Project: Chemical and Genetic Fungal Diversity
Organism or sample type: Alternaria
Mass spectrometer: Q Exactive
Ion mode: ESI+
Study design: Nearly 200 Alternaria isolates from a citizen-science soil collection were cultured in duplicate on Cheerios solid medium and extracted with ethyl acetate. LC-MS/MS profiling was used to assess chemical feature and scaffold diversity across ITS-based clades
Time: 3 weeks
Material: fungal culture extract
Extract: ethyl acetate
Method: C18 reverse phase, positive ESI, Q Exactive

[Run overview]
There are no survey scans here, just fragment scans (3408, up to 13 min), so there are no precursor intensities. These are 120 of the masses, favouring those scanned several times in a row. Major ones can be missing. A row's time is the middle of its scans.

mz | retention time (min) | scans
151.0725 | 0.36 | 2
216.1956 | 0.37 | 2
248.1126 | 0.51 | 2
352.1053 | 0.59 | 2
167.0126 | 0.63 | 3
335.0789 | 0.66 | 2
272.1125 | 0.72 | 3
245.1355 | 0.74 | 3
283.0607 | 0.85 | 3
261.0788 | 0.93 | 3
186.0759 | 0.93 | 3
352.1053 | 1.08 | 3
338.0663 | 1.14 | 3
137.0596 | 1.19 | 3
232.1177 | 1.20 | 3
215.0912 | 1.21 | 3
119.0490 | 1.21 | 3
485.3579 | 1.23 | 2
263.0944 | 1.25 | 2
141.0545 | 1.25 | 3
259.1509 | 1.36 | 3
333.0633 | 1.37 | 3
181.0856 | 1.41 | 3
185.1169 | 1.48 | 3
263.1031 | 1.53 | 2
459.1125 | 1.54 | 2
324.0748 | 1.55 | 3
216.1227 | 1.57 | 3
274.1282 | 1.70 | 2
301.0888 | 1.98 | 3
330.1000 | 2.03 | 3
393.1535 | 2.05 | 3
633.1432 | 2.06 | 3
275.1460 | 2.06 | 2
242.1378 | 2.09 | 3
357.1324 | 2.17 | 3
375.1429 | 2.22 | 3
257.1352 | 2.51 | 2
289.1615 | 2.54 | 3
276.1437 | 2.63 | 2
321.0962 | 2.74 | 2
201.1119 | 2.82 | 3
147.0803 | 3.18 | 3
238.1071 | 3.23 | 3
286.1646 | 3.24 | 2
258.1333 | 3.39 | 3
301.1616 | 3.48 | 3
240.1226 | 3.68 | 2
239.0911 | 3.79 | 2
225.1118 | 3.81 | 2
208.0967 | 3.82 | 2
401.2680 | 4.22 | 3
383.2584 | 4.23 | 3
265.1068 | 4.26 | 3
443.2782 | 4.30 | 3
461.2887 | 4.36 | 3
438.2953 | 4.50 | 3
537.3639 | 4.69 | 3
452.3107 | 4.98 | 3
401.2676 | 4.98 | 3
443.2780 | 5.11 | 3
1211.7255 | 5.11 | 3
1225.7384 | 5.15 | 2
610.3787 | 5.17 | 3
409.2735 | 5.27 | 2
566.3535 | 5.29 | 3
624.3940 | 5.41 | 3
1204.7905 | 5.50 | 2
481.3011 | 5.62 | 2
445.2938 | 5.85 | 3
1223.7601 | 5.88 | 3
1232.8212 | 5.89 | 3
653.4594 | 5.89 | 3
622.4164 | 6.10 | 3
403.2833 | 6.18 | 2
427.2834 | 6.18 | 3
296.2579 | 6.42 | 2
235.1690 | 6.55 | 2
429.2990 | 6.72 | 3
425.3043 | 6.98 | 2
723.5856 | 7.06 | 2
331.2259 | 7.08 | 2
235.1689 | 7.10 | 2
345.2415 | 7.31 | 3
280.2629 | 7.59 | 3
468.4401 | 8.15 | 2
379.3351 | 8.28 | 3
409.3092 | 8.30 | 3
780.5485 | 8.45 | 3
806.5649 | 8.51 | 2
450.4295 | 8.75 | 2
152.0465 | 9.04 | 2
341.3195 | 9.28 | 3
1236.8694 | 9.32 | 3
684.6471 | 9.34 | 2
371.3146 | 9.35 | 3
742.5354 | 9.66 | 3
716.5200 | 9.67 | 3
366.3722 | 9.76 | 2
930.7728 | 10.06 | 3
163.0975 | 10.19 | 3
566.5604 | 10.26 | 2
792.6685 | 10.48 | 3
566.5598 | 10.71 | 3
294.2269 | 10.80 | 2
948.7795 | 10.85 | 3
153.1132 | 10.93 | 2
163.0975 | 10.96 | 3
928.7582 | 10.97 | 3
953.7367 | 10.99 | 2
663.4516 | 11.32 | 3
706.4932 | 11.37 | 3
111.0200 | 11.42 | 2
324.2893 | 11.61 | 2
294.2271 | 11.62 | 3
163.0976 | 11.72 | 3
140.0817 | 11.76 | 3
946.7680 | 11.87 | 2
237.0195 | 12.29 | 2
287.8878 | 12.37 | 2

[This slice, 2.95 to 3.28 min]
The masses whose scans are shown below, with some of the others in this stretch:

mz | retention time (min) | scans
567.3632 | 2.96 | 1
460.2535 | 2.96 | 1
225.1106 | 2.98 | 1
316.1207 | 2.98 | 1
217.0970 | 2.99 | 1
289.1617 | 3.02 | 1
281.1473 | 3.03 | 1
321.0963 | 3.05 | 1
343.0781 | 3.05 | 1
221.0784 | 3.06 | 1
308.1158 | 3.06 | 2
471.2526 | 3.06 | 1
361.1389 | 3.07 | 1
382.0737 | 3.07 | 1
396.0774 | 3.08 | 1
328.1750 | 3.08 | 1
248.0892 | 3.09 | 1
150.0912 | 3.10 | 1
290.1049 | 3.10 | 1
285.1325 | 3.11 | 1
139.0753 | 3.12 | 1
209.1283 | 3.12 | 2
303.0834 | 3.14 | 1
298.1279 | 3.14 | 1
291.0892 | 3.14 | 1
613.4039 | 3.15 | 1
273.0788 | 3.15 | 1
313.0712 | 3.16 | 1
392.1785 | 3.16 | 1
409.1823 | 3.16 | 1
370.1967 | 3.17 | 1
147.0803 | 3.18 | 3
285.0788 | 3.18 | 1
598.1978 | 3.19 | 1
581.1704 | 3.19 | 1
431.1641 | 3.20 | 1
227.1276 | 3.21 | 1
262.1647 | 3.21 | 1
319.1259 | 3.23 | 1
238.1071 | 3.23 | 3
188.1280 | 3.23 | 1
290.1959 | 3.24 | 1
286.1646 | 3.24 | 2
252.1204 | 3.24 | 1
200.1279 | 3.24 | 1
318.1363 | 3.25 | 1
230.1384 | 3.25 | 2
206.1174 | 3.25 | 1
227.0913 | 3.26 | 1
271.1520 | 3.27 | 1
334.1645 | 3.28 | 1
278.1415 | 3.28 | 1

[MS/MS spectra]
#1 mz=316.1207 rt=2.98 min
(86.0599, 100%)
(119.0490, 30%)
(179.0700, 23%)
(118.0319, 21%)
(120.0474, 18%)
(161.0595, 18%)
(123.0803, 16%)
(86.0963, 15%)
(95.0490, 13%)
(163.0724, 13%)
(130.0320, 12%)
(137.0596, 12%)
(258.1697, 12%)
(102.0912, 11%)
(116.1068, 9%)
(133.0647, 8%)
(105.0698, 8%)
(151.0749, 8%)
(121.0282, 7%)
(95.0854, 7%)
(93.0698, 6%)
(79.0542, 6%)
Likely formula C14H21NO5S ([M+H]+, ion C14H22NO5S+). Estimated probability 0.79.
Fragment ions: m/z 79.0542 C6H7+ | m/z 86.0599 C4H8NO+ | m/z 86.0963 C5H12N+ | m/z 93.0698 C7H9+ | m/z 95.0490 C6H7O+ | m/z 95.0854 C7H11+ | m/z 102.0912 C5H12NO+ | m/z 105.0698 C8H9+ | m/z 116.1068 C6H14NO+ | m/z 118.0319 C4H8NOS+ | m/z 119.0490 C8H7O+ | m/z 120.0474 C4H10NOS+ | m/z 121.0282 C7H5O2+ | m/z 123.0803 C8H11O+ | m/z 130.0320 C5H8NOS+ | m/z 133.0647 C9H9O+ | m/z 137.0596 C8H9O2+ | m/z 151.0749 C9H11O2+ | m/z 161.0595 C10H9O2+ | m/z 179.0700 C10H11O3+

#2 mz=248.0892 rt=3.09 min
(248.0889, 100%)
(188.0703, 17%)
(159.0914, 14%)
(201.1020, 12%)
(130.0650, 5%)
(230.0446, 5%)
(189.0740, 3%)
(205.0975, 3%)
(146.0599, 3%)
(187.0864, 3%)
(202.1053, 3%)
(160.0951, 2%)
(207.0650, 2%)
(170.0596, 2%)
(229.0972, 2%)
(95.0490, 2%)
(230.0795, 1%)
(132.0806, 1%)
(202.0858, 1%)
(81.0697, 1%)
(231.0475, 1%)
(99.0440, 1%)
Ion formula probably C11H15NNaO4+. Another ion of the same compound would help confirm this.

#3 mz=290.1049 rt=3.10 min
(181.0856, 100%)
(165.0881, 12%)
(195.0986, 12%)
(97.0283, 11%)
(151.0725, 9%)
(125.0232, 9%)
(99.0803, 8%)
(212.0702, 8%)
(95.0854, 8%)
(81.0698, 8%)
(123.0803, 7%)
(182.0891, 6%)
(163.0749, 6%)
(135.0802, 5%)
Ion formula probably C12H20NO5S+. Another ion of the same compound would help confirm this. Estimated probability 0.86.
Fragment ions: m/z 81.0698 C6H9+ | m/z 95.0854 C7H11+ | m/z 97.0283 C5H5O2+ | m/z 99.0803 C6H11O+ | m/z 123.0803 C8H11O+ | m/z 125.0232 C6H5O3+ | m/z 135.0802 C9H11O+ | m/z 163.0749 C10H11O2+ | m/z 181.0856 C10H13O3+

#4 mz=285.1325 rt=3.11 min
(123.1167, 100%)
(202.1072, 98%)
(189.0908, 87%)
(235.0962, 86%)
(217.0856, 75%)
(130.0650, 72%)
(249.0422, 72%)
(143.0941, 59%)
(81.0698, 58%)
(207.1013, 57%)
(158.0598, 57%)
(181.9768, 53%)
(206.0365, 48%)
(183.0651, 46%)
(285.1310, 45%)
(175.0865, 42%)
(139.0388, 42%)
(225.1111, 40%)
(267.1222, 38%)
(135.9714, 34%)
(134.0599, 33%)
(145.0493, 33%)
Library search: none. Formula: undetermined. Losses from the precursor: H2O to 267.1222, C2H4O2 to 225.1111. By mass alone: 145.0493 C6H9O4+, 139.0388 C7H7O3+, 130.0650 C9H8N+, 123.1167 C9H15+, 81.0698 C6H9+. Commonly read as 130.0650 (indole methylene), though other structures fit.

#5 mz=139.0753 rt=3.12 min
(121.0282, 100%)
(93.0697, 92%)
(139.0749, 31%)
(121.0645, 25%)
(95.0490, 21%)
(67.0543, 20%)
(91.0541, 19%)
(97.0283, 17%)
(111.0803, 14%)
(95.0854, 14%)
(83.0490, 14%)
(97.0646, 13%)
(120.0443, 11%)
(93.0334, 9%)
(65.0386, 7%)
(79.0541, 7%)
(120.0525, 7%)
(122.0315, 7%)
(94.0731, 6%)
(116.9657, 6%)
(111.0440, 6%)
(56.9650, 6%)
Composition C8H11O2+; not identified further. May be an in-source fragment. Estimated probability 1.00.
Fragment ions: m/z 65.0386 C5H5+ (loss of C3H6O2) | m/z 67.0543 C5H7+ (loss of C3H4O2) | m/z 79.0541 C6H7+ (loss of C2H4O2) | m/z 83.0490 C5H7O+ (loss of C3H4O) | m/z 91.0541 C7H7+ (loss of CH4O2) | m/z 93.0334 C6H5O+ (loss of C2H6O) | m/z 93.0697 C7H9+ (loss of CH2O2) | m/z 95.0490 C6H7O+ (loss of C2H4O) | m/z 95.0854 C7H11+ (loss of CO2) | m/z 97.0283 C5H5O2+ (loss of C3H6) | m/z 97.0646 C6H9O+ (loss of C2H2O) | m/z 111.0440 C6H7O2+ (loss of C2H4) | m/z 111.0803 C7H11O+ (loss of CO) | m/z 121.0645 C8H9O+ (loss of H2O) | m/z 139.0749 precursor

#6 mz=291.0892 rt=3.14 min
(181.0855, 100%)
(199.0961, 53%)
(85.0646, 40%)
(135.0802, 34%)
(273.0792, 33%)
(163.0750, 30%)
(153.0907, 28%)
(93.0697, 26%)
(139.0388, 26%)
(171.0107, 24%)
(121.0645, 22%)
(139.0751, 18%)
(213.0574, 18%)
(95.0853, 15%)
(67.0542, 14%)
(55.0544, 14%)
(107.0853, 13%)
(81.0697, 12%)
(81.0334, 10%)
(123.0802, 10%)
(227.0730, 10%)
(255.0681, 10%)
Likely formula C12H18O6S ([M+H]+, ion C12H19O6S+). Estimated probability 0.84.
Fragment ions: m/z 55.0544 C4H7+ | m/z 67.0542 C5H7+ | m/z 81.0334 C5H5O+ | m/z 81.0697 C6H9+ | m/z 85.0646 C5H9O+ | m/z 93.0697 C7H9+ | m/z 95.0853 C7H11+ | m/z 107.0853 C8H11+ | m/z 121.0645 C8H9O+ | m/z 123.0802 C8H11O+ | m/z 135.0802 C9H11O+ | m/z 139.0388 C7H7O3+ | m/z 139.0751 C8H11O2+ | m/z 153.0907 C9H13O2+ | m/z 163.0750 C10H11O2+ | m/z 171.0107 C7H7O3S+ | m/z 181.0855 C10H13O3+ | m/z 199.0961 C10H15O4+ (loss of C2H4O2S) | m/z 213.0574 C10H13O3S+ (loss of C2H6O3) | m/z 227.0730 C11H15O3S+ (loss of CH2O2 + H2O) | m/z 255.0681 C12H15O4S+ (loss of 2 H2O) | m/z 273.0792 C12H17O5S+ (loss of H2O)

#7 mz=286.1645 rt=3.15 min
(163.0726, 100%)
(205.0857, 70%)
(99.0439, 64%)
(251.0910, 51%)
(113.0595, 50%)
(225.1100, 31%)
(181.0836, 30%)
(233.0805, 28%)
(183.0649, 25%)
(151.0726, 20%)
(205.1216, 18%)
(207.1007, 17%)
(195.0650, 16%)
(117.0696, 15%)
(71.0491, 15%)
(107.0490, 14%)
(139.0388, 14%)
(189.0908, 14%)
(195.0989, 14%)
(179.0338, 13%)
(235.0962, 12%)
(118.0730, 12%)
Likely formula C14H20O5 ([M+NH4]+, ion C14H24NO5+).

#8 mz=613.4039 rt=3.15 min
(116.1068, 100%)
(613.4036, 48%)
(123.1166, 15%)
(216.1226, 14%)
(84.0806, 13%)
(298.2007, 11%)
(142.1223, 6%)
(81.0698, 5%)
Likely formula C32H56N2O9 ([M+H]+, ion C32H57N2O9+). Estimated probability 0.78.
Fragment ions: m/z 81.0698 C6H9+ | m/z 84.0806 C5H10N+ | m/z 116.1068 C6H14NO+ | m/z 123.1166 C9H15+ | m/z 142.1223 C8H16NO+ | m/z 216.1226 C10H18NO4+ | m/z 298.2007 C16H28NO4+ | m/z 613.4036 precursor

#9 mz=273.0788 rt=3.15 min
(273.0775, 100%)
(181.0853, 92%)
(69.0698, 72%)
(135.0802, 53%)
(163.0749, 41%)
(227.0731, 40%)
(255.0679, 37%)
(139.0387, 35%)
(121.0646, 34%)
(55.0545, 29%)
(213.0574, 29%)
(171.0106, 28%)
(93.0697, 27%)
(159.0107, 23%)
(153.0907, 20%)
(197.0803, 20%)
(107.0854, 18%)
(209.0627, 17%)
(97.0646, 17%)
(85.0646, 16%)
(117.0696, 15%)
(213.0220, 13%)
Elutes with scan 6, and together they fit one molecule, C12H18O6S, as [M+H]+ there and [M+H-H2O]+ here. So this ion is probably C12H17O5S+.
Fragment ions: m/z 55.0545 C4H7+ | m/z 69.0698 C5H9+ | m/z 85.0646 C5H9O+ | m/z 93.0697 C7H9+ | m/z 97.0646 C6H9O+ | m/z 107.0854 C8H11+ | m/z 117.0696 C9H9+ | m/z 121.0646 C8H9O+ | m/z 135.0802 C9H11O+ | m/z 139.0387 C7H7O3+ | m/z 153.0907 C9H13O2+ | m/z 159.0107 C6H7O3S+ | m/z 163.0749 C10H11O2+ | m/z 171.0106 C7H7O3S+ | m/z 181.0853 C10H13O3+ (loss of C2H4O2S) | m/z 197.0803 C10H13O4+ (loss of C2H4OS) | m/z 209.0627 C11H13O2S+ (loss of CH2O2 + H2O) | m/z 213.0220 C9H9O4S+ (loss of C3H8O) | m/z 213.0574 C10H13O3S+ (loss of C2H4O2) | m/z 227.0731 C11H15O3S+ (loss of CH2O2) | m/z 255.0679 C12H15O4S+ (loss of H2O) | m/z 273.0775 precursor

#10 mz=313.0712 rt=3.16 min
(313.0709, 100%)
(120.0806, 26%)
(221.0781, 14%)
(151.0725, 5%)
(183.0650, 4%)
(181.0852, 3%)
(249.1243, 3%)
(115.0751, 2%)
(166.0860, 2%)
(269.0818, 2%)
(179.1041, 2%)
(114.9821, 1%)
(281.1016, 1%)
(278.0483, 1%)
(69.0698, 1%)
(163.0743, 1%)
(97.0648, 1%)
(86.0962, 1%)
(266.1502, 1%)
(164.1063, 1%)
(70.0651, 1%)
Elutes with scan 6, and the two masses fit one molecule, C12H18O6S, as [M+H]+ there and [M+Na]+ here. Without that clue: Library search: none. Formula: undetermined. By mass alone: 120.0806 C8H10N+, 115.0751 C6H11O2+. Commonly read as 120.0806 (phenylalanine immonium), though other structures fit.

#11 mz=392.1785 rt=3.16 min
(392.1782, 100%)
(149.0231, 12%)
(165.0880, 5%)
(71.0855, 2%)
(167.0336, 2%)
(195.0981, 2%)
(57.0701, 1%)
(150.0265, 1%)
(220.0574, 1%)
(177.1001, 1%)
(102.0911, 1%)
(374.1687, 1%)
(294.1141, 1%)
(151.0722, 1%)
Likely formula C17H27N3O6 ([M+Na]+, ion C17H27N3NaO6+). Estimated probability 0.80. Likely class: Carboxylic acids and derivatives. Another ion of the same compound would help confirm this.
Fragment ions: m/z 57.0701 C4H9+ | m/z 71.0855 C5H11+ | m/z 102.0911 C5H12NO+ | m/z 149.0231 C8H5O3+ | m/z 151.0722 C7H12NaO2+ | m/z 165.0880 C8H14NaO2+ | m/z 167.0336 C8H7O4+ | m/z 177.1001 C8H14N2NaO+ | m/z 220.0574 C9H11NNaO4+ | m/z 374.1687 C17H25N3NaO5+ (loss of H2O) | m/z 392.1782 precursor

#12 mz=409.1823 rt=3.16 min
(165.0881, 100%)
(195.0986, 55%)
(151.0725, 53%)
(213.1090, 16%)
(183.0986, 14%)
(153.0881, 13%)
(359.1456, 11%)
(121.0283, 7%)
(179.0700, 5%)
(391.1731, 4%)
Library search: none. Formula candidates: C19H30NaO8+, score 0.35.

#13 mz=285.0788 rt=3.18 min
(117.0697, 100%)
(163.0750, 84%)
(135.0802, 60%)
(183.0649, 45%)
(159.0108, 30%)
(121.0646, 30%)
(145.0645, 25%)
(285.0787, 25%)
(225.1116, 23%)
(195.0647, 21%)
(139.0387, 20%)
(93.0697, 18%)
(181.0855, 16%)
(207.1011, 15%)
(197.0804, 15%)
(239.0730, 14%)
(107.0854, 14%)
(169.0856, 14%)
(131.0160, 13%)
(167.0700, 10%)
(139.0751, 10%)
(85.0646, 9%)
Composition C13H17O5S+; not identified further. Estimated probability 0.93.
Fragment ions: m/z 85.0646 C5H9O+ | m/z 93.0697 C7H9+ | m/z 107.0854 C8H11+ | m/z 117.0697 C9H9+ | m/z 121.0646 C8H9O+ | m/z 131.0160 C5H7O2S+ | m/z 135.0802 C9H11O+ | m/z 139.0387 C7H7O3+ | m/z 139.0751 C8H11O2+ | m/z 145.0645 C10H9O+ | m/z 159.0108 C6H7O3S+ | m/z 163.0750 C10H11O2+ | m/z 167.0700 C9H11O3+ | m/z 169.0856 C9H13O3+ | m/z 181.0855 C10H13O3+ | m/z 183.0649 C9H11O4+ | m/z 195.0647 C10H11O4+ (loss of C3H6OS) | m/z 197.0804 C10H13O4+ (loss of C3H4OS) | m/z 207.1011 C12H15O3+ (loss of CH2O2S) | m/z 225.1116 C12H17O4+ (loss of COS) | m/z 239.0730 C12H15O3S+ (loss of CH2O2) | m/z 285.0787 precursor

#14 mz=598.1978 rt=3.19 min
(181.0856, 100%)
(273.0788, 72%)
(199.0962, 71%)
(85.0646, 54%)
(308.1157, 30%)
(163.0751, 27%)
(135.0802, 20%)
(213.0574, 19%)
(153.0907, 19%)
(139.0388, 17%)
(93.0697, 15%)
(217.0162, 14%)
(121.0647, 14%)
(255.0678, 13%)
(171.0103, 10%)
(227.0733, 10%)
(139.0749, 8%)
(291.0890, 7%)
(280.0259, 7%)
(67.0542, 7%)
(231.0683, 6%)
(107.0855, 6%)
Elutes with scan 6, and together they fit one molecule, C12H18O6S, as [M+H]+ there and [2M+NH4]+ here. The ion is then C24H40NO12S2+.
Fragment ions: m/z 67.0542 C5H7+ | m/z 85.0646 C5H9O+ | m/z 93.0697 C7H9+ | m/z 107.0855 C8H11+ | m/z 121.0647 C8H9O+ | m/z 135.0802 C9H11O+ | m/z 139.0388 C7H7O3+ | m/z 139.0749 C8H11O2+ | m/z 153.0907 C9H13O2+ | m/z 163.0751 C10H11O2+ | m/z 171.0103 C7H7O3S+ | m/z 181.0856 C10H13O3+ | m/z 199.0962 C10H15O4+ | m/z 213.0574 C10H13O3S+ | m/z 217.0162 C8H9O5S+ | m/z 227.0733 C11H15O3S+ | m/z 231.0683 C10H15O4S+ | m/z 255.0678 C12H15O4S+ | m/z 273.0788 C12H17O5S+ | m/z 280.0259 C12H10NO5S+ | m/z 291.0890 C12H19O6S+ | m/z 308.1157 C12H22NO6S+

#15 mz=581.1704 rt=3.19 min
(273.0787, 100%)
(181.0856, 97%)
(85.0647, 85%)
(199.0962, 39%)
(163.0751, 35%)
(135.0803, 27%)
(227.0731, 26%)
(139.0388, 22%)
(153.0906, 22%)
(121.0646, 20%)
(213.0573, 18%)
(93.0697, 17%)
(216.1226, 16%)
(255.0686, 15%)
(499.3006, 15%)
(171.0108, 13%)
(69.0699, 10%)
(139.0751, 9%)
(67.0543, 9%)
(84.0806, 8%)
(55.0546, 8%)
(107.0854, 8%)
Comes out with scan 6, and together they fit one molecule, C12H18O6S, as [M+H]+ there and [2M+H]+ here. That would make the ion C24H37O12S2+.
Fragment ions: m/z 55.0546 C4H7+ | m/z 67.0543 C5H7+ | m/z 69.0699 C5H9+ | m/z 85.0647 C5H9O+ | m/z 93.0697 C7H9+ | m/z 107.0854 C8H11+ | m/z 121.0646 C8H9O+ | m/z 135.0803 C9H11O+ | m/z 139.0388 C7H7O3+ | m/z 139.0751 C8H11O2+ | m/z 153.0906 C9H13O2+ | m/z 163.0751 C10H11O2+ | m/z 171.0108 C7H7O3S+ | m/z 181.0856 C10H13O3+ | m/z 199.0962 C10H15O4+ | m/z 213.0573 C10H13O3S+ | m/z 227.0731 C11H15O3S+ | m/z 255.0686 C12H15O4S+ | m/z 273.0787 C12H17O5S+

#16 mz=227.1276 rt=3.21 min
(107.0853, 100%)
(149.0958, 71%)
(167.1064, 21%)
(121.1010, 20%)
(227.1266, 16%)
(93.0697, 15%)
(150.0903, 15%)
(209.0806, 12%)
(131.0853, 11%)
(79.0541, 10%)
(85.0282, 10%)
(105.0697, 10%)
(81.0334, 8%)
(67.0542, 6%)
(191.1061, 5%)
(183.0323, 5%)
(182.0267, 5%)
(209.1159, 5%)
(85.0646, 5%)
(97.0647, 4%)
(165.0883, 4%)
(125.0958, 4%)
Likely formula C12H18O4 ([M+H]+, ion C12H19O4+). Estimated probability 0.79.
Fragment ions: m/z 67.0542 C5H7+ | m/z 79.0541 C6H7+ | m/z 81.0334 C5H5O+ | m/z 85.0282 C4H5O2+ | m/z 85.0646 C5H9O+ | m/z 93.0697 C7H9+ | m/z 97.0647 C6H9O+ | m/z 105.0697 C8H9+ | m/z 107.0853 C8H11+ | m/z 121.1010 C9H13+ | m/z 125.0958 C8H13O+ | m/z 131.0853 C10H11+ | m/z 149.0958 C10H13O+ (loss of C2H6O3) | m/z 167.1064 C10H15O2+ (loss of C2H4O2) | m/z 191.1061 C12H15O2+ (loss of 2 H2O) | m/z 209.1159 C12H17O3+ (loss of H2O) | m/z 227.1266 precursor

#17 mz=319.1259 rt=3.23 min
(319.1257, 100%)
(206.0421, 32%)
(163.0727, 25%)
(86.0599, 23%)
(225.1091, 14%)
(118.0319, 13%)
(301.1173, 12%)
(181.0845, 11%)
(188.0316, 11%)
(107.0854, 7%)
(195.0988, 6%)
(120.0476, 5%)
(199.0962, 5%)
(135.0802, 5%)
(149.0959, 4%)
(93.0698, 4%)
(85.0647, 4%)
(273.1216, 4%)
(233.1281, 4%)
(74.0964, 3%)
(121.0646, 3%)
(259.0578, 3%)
Likely formula C14H20N2O5 ([M+Na]+, ion C14H20N2NaO5+). A better scan would help confirm this. Estimated probability 0.72.
Fragment ions: m/z 74.0964 C4H12N+ | m/z 85.0647 C5H9O+ | m/z 86.0599 C4H8NO+ | m/z 93.0698 C7H9+ | m/z 107.0854 C8H11+ | m/z 121.0646 C8H9O+ | m/z 135.0802 C9H11O+ | m/z 149.0959 C10H13O+ | m/z 163.0727 C8H12NaO2+ | m/z 188.0316 C8H7NNaO3+ | m/z 195.0988 C9H16NaO3+ | m/z 199.0962 C10H15O4+ | m/z 206.0421 C8H9NNaO4+ | m/z 225.1091 C10H18NaO4+ (loss of C4H2N2O) | m/z 233.1281 C13H17N2O2+ (loss of CH3NaO3) | m/z 259.0578 C12H12NaO5+ (loss of C2H8N2) | m/z 319.1257 precursor

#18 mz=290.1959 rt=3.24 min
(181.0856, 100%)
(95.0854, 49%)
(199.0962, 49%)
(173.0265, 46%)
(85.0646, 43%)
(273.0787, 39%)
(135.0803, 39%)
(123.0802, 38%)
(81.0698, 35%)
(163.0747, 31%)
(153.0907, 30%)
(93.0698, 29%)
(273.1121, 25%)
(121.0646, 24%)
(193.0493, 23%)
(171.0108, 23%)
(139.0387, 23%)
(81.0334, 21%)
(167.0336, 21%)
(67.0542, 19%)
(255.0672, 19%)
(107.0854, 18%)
Ion formula probably C14H28NO5+.

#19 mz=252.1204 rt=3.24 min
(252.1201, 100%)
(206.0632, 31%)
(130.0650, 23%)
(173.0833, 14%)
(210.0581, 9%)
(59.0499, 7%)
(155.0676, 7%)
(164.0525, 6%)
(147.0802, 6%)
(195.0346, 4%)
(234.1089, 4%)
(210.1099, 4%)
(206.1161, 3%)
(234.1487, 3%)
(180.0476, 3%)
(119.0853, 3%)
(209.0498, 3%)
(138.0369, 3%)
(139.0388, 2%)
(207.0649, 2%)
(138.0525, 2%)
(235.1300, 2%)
Ion formula probably C11H19NNaO4+. A better scan would help confirm this.

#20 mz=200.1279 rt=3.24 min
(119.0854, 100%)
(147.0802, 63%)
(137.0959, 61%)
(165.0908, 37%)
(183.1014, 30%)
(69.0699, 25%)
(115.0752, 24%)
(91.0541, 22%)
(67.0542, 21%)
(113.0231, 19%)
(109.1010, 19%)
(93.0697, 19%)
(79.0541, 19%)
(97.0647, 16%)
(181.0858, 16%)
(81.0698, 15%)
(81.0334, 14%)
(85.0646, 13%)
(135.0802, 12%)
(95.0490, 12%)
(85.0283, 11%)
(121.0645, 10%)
Composition C10H18NO3+; not identified further. Estimated probability 1.00.
Fragment ions: m/z 67.0542 C5H7+ | m/z 69.0699 C5H9+ | m/z 79.0541 C6H7+ | m/z 81.0334 C5H5O+ | m/z 81.0698 C6H9+ | m/z 85.0283 C4H5O2+ | m/z 85.0646 C5H9O+ | m/z 91.0541 C7H7+ | m/z 93.0697 C7H9+ | m/z 95.0490 C6H7O+ | m/z 97.0647 C6H9O+ | m/z 109.1010 C8H13+ (loss of C2H5NO3) | m/z 113.0231 C5H5O3+ (loss of C5H13N) | m/z 115.0752 C6H11O2+ (loss of C4H7NO) | m/z 119.0854 C9H11+ | m/z 121.0645 C8H9O+ | m/z 135.0802 C9H11O+ | m/z 137.0959 C9H13O+ (loss of CH5NO2) | m/z 147.0802 C10H11O+ (loss of 2 H2O + NH3) | m/z 165.0908 C10H13O2+ (loss of H2O + NH3) | m/z 183.1014 C10H15O3+ (loss of NH3)

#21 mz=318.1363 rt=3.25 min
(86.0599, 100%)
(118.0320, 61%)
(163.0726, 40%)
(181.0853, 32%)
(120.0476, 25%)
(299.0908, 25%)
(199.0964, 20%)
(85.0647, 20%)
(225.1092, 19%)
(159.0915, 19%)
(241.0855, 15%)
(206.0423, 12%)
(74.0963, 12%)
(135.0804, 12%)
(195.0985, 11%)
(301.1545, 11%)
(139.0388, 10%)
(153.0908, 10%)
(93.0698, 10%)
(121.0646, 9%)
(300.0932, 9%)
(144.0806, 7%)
Likely formula C14H23NO5S ([M+H]+, ion C14H24NO5S+). A better scan would help confirm this. Estimated probability 0.72.
Fragment ions: m/z 74.0963 C4H12N+ | m/z 85.0647 C5H9O+ | m/z 86.0599 C4H8NO+ | m/z 93.0698 C7H9+ | m/z 118.0320 C4H8NOS+ | m/z 120.0476 C4H10NOS+ | m/z 121.0646 C8H9O+ | m/z 135.0804 C9H11O+ | m/z 139.0388 C7H7O3+ | m/z 144.0806 C10H10N+ | m/z 153.0908 C9H13O2+ | m/z 181.0853 C10H13O3+ | m/z 199.0964 C10H15O4+

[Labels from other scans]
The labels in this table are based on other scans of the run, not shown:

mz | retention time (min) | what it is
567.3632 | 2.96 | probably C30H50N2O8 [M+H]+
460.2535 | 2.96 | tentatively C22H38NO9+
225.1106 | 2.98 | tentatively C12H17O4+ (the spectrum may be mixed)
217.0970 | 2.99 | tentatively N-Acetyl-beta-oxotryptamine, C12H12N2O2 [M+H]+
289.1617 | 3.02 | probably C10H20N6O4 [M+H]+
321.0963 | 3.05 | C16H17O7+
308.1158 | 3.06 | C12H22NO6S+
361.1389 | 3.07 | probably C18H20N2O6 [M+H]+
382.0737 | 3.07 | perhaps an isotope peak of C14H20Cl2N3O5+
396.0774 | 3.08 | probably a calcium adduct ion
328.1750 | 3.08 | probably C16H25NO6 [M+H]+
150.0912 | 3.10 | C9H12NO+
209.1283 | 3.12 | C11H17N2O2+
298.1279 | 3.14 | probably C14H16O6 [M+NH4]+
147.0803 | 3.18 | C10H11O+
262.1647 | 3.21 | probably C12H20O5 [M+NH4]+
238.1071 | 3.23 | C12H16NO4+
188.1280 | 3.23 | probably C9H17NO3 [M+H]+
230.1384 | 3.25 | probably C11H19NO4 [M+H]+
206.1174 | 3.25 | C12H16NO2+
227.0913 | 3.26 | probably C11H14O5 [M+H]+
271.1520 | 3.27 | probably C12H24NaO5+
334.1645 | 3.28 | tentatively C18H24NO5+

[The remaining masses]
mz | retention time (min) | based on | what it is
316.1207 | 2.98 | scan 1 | probably C14H21NO5S [M+H]+
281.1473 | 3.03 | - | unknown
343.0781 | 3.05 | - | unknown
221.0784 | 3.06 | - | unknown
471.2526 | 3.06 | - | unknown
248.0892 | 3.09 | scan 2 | tentatively C11H15NNaO4+
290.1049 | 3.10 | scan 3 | tentatively C12H20NO5S+
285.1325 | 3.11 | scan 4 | unknown
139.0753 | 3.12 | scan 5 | C8H11O2+
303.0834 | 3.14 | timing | probably [M+Na]+ of the molecule that gives 298.1279 (C14H16O6)
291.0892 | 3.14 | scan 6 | probably C12H18O6S [M+H]+
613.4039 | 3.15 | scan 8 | probably C32H56N2O9 [M+H]+
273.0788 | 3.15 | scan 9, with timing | probably [M+H-H2O]+ of the molecule that gives 291.0892 (C12H18O6S)
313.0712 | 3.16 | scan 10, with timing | probably [M+Na]+ of the molecule that gives 291.0892 (C12H18O6S)
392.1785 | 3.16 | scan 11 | probably C17H27N3O6 [M+Na]+
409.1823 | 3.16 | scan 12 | unknown
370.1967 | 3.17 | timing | probably [M+H]+ of the molecule that gives 392.1785 (C17H27N3O6)
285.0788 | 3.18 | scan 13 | C13H17O5S+
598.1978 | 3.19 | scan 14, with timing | probably [2M+NH4]+ of the molecule that gives 291.0892 (C12H18O6S)
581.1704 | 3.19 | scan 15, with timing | probably [2M+H]+ of the molecule that gives 291.0892 (C12H18O6S)
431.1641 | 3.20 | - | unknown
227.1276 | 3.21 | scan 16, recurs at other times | probably C12H18O4 [M+H]+ (perhaps background, or a peak's tail)
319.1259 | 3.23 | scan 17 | probably C14H20N2O5 [M+Na]+
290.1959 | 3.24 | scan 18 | tentatively C14H28NO5+
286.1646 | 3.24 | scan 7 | probably C14H20O5 [M+NH4]+
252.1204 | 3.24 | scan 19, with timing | probably [M+Na]+ of the molecule that gives 230.1384 (C11H19NO4)
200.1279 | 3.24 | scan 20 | C10H18NO3+
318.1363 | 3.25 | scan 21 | probably C14H23NO5S [M+H]+
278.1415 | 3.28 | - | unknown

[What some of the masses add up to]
- At 3.14 min, 2 masses probably come from one molecule, C14H16O6: 298.1279 [M+NH4]+ and 303.0834 [M+Na]+.
- At 3.14 min, 5 masses probably come from one molecule, C12H18O6S: 291.0892 [M+H]+, 313.0712 [M+Na]+, 273.0788 [M+H-H2O]+, 581.1704 [2M+H]+ and 598.1978 [2M+NH4]+.
- At 3.16 min, 2 masses probably come from one molecule, C17H27N3O6: 392.1785 [M+Na]+ and 370.1967 [M+H]+.
- At 3.25 min, 2 masses probably come from one molecule, C11H19NO4: 230.1384 [M+H]+ and 252.1204 [M+Na]+.